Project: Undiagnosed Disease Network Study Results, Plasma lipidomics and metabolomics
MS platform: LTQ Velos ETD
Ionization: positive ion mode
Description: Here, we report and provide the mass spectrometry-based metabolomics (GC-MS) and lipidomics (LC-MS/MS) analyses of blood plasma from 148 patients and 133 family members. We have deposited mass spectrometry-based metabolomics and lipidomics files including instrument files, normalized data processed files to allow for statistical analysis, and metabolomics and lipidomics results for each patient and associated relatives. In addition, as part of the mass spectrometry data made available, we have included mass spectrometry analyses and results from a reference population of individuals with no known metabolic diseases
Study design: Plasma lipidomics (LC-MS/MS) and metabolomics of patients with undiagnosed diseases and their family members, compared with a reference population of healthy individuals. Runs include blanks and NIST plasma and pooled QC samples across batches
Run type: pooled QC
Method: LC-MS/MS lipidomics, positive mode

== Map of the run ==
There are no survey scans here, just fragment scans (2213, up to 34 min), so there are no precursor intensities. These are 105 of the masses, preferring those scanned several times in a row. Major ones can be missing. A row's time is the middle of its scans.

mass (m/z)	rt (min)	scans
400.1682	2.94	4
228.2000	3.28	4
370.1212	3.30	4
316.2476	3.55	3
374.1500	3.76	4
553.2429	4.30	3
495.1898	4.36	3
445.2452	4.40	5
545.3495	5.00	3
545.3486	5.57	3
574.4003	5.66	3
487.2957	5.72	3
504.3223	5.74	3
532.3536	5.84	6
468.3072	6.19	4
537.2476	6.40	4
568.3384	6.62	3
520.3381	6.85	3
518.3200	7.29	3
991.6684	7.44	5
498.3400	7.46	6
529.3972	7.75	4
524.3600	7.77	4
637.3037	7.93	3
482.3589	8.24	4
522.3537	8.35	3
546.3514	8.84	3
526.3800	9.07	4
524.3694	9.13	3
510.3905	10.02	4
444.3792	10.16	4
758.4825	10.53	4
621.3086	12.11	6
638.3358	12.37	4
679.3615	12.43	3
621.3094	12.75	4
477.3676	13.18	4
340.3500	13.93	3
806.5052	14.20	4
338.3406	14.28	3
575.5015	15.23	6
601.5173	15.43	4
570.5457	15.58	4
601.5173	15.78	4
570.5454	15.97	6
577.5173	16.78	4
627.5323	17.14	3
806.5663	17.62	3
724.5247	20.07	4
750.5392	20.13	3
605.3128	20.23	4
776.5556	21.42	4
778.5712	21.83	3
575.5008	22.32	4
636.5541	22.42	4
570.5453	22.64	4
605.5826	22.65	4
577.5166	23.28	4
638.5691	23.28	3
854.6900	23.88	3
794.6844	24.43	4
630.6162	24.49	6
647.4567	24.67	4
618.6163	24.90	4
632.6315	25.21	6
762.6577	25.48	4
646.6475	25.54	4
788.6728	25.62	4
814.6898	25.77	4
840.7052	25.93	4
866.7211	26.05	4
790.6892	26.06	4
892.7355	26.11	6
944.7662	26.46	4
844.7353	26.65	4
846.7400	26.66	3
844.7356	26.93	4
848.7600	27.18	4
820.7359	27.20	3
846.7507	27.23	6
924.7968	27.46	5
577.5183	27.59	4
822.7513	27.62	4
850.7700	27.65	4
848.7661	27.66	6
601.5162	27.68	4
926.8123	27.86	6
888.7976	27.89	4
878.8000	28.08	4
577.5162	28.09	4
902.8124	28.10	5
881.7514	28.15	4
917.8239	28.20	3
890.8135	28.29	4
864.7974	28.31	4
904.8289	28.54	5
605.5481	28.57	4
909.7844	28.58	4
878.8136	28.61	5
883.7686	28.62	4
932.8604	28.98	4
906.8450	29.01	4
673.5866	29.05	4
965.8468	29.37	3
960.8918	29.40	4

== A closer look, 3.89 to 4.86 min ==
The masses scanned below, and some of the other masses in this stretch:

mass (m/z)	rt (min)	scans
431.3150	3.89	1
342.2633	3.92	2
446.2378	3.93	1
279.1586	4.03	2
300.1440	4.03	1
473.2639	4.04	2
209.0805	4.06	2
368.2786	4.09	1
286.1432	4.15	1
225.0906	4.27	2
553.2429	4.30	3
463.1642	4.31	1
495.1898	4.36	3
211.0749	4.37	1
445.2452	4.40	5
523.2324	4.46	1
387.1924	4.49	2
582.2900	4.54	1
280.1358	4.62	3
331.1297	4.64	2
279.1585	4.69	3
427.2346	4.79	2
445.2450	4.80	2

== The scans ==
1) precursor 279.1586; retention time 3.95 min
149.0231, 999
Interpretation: [M+H]+ of C16H22O4; a weak lead is Dibutyl phthalate, CCCCOC(=O)c1ccccc1C(=O)OCCCC or something close to it. Likely class: Benzene and substituted derivatives.
Peaks:
149.0231: C8H5O3+

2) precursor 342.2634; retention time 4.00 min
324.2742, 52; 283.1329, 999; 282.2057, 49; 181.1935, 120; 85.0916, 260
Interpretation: Tentative composition C19H36NO4+. This scan alone may not settle the call. Some main peaks are unassigned, so the spectrum may be mixed.

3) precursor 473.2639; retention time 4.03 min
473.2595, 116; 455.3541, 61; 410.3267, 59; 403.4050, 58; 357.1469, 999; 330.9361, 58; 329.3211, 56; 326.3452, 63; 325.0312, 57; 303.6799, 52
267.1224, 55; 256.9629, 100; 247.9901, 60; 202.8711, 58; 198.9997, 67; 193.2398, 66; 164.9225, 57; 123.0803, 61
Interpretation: Fragments with one fitting formula: 123.0803 C8H11O+. Tentative formulas, best first: C24H42O7P+, score 0.21.

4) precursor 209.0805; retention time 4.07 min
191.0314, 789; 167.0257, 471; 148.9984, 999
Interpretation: Tentative composition C11H13O4+. This scan alone may not settle the call. Some main peaks are unassigned, so the spectrum may be mixed.

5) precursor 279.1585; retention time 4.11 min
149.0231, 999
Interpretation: Likely formula C16H22O4 ([M+H]+, ion C16H23O4+). Likely class: Benzene and substituted derivatives.
Peaks:
149.0231: C8H5O3+
Chance of each structure for C16H22O4 [M+H]+:
9% Dibutyl phthalate, CCCCOC(=O)c1ccccc1C(=O)OCCCC
8% Diisobutyl phthalate, CC(C)COC(=O)c1ccccc1C(=O)OCC(C)C
7% Octyl hydrogen phthalate, CCCCCCCCOC(=O)c1ccccc1C(=O)O
76% none of these

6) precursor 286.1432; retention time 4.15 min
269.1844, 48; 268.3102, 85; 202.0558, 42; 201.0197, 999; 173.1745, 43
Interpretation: Tentative composition C17H20NO3+. This scan alone may not settle the call. Some main peaks are unassigned, so the spectrum may be mixed.

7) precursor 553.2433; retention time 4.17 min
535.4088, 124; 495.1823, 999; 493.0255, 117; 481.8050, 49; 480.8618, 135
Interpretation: Tentative composition C32H33N4O5+. Another ion of the same compound would help confirm this.

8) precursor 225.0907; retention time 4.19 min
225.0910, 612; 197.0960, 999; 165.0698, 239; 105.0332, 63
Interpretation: [M+H-H2O]+ of C15H14O3; best candidate, uncertain: methyl 2-hydroxy-2,2-diphenylacetate, COC(=O)C(O)(c1ccccc1)c1ccccc1.
Peaks:
105.0332: C7H5O+
165.0698: C13H9+
197.0960: C14H13O+
225.0910: precursor
Chance of each structure for C15H14O3 [M+H-H2O]+:
69% methyl 2-hydroxy-2,2-diphenylacetate, COC(=O)C(O)(c1ccccc1)c1ccccc1
31% none of these

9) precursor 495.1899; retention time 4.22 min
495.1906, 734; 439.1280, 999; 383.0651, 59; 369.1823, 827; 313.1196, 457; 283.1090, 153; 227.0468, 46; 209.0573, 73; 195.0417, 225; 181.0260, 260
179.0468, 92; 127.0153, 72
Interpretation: Precursor loses C4H8 to 439.1280. Tentative formulas, best first: C21H37O9P2+, score 0.51. Top candidate: [M+H]+ of C21H36O9P2. If C21H37O9P2+: peaks explained: 439.1280 C17H29O9P2+, 383.0651 C13H21O9P2+, 369.1823 C19H30O5P+, 313.1196 C15H22O5P+, 283.1090 C14H20O4P+, 227.0468 C10H12O4P+, 209.0573 C7H14O5P+, 195.0417 C6H12O5P+, 181.0260 C5H10O5P+, 179.0468 C6H12O4P+, 127.0153 C2H8O4P+.

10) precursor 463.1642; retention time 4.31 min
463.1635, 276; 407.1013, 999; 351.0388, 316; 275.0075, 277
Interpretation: Precursor loses C4H8 to 407.1013. Tentative formulas, best first: C26H24FN2O5+, score 0.24.

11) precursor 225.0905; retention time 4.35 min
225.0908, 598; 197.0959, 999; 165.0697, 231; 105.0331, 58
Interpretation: [M+H-H2O]+ of C15H14O3; best candidate, uncertain: methyl 2-hydroxy-2,2-diphenylacetate, COC(=O)C(O)(c1ccccc1)c1ccccc1.
Peaks:
105.0331: C7H5O+
165.0697: C13H9+
197.0959: C14H13O+
225.0908: precursor
Chance of each structure for C15H14O3 [M+H-H2O]+:
69% methyl 2-hydroxy-2,2-diphenylacetate, COC(=O)C(O)(c1ccccc1)c1ccccc1
31% none of these

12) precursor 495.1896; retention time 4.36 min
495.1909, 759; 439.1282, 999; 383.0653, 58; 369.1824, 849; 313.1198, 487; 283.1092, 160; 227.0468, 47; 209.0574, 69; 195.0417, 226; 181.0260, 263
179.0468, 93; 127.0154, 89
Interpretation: Precursor loses C4H8 to 439.1282. Tentative formulas, best first: C21H37O9P2+, score 0.75. Top candidate: [M+H]+ of C21H36O9P2. If C21H37O9P2+: peaks explained: 439.1282 C17H29O9P2+, 383.0653 C13H21O9P2+, 369.1824 C19H30O5P+, 313.1198 C15H22O5P+, 283.1092 C14H20O4P+, 227.0468 C10H12O4P+, 209.0574 C7H14O5P+, 195.0417 C6H12O5P+, 181.0260 C5H10O5P+, 179.0468 C6H12O4P+, 127.0154 C2H8O4P+.

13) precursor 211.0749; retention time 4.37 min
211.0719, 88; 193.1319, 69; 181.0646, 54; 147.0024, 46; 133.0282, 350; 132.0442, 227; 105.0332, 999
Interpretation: Tentative composition C14H11O2+.
Peaks:
105.0332: C7H5O+
133.0282: C8H5O2+
181.0646: C13H9O+
Chance of each structure for C14H10O2 [M+H]+:
23% Benzil, O=C(C(=O)c1ccccc1)c1ccccc1
4% 9,10-Dihydroxyanthracene, Oc1c2ccccc2c(O)c2ccccc12
73% none of these

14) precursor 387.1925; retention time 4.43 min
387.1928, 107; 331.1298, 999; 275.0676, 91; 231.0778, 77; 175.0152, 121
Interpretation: Precursor loses C4H8 to 331.1298. Tentative formulas, best first: C19H32O6P+, score 0.21.

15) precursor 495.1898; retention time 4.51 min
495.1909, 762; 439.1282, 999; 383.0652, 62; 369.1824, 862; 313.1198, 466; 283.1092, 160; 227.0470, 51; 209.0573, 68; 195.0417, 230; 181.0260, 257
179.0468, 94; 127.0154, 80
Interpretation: Precursor loses C4H8 to 439.1282. Tentative formulas, best first: C21H37O9P2+, score 0.51. Top candidate: [M+H]+ of C21H36O9P2. If C21H37O9P2+: peaks explained: 439.1282 C17H29O9P2+, 383.0652 C13H21O9P2+, 369.1824 C19H30O5P+, 313.1198 C15H22O5P+, 283.1092 C14H20O4P+, 227.0470 C10H12O4P+, 209.0573 C7H14O5P+, 195.0417 C6H12O5P+, 181.0260 C5H10O5P+, 179.0468 C6H12O4P+, 127.0154 C2H8O4P+.

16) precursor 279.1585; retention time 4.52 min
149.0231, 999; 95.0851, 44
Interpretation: [M+H]+ of C16H22O4; a weak lead is Dibutyl phthalate, CCCCOC(=O)c1ccccc1C(=O)OCCCC or something close to it. Likely class: Benzene and substituted derivatives.
Peaks:
95.0851: C7H11+
149.0231: C8H5O3+

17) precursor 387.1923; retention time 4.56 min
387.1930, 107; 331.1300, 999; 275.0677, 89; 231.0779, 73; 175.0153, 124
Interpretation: Precursor loses C4H8 to 331.1300. Tentative formulas, best first: C19H32O6P+, score 0.24.

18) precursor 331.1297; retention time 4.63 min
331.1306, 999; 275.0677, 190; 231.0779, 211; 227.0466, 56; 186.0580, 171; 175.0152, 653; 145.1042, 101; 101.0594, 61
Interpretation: Precursor loses C4H8 to 275.0677. Fragments with one fitting formula: 101.0594 C5H9O2+.

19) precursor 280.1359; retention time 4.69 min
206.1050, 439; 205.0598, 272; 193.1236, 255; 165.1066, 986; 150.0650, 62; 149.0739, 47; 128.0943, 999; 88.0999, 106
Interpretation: Tentative composition C15H22NO2S+. This scan alone may not settle the call. Some main peaks are unassigned, so the spectrum may be mixed.

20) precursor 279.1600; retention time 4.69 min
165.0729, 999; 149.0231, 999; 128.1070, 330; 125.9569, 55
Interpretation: Likely inorganic or metal-containing ion. This scan alone may not settle the call.

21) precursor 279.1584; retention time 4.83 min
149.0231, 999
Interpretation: Likely formula C16H22O4 ([M+H]+, ion C16H23O4+). Likely class: Benzene and substituted derivatives.
Peaks:
149.0231: C8H5O3+
Chance of each structure for C16H22O4 [M+H]+:
27% Dibutyl phthalate, CCCCOC(=O)c1ccccc1C(=O)OCCCC
7% Diisobutyl phthalate, CC(C)COC(=O)c1ccccc1C(=O)OCC(C)C
6% Octyl hydrogen phthalate, CCCCCCCCOC(=O)c1ccccc1C(=O)O
60% none of these

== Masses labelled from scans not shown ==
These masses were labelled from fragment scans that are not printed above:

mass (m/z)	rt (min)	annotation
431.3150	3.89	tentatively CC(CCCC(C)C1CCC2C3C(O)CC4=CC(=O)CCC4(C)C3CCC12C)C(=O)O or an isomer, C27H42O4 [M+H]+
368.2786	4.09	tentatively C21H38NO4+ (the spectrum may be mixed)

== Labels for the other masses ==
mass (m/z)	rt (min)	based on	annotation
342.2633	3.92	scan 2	tentatively C19H36NO4+ (the spectrum may be mixed)
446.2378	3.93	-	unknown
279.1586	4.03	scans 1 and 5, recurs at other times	tentatively Dibutyl phthalate or an isomer, C16H22O4 [M+H]+, usually a lab contaminant (perhaps background, or a peak's tail)
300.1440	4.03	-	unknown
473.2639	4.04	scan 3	unknown
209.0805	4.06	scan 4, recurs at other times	tentatively C11H13O4+ (the spectrum may be mixed) (perhaps background, or a peak's tail)
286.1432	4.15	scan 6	tentatively C17H20NO3+ (the spectrum may be mixed)
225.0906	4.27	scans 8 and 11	tentatively methyl 2-hydroxy-2,2-diphenylacetate, C15H14O3 [M+H-H2O]+
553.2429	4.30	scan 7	tentatively C32H33N4O5+
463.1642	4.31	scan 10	unknown
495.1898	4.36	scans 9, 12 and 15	unknown
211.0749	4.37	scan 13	tentatively C14H11O2+
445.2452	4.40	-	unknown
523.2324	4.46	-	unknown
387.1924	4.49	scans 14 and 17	unknown
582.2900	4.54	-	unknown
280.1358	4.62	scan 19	tentatively C15H22NO2S+ (the spectrum may be mixed)
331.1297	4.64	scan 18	unknown
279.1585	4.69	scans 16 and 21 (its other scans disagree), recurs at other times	tentatively Dibutyl phthalate or an isomer, C16H22O4 [M+H]+, usually a lab contaminant (perhaps background, or a peak's tail)
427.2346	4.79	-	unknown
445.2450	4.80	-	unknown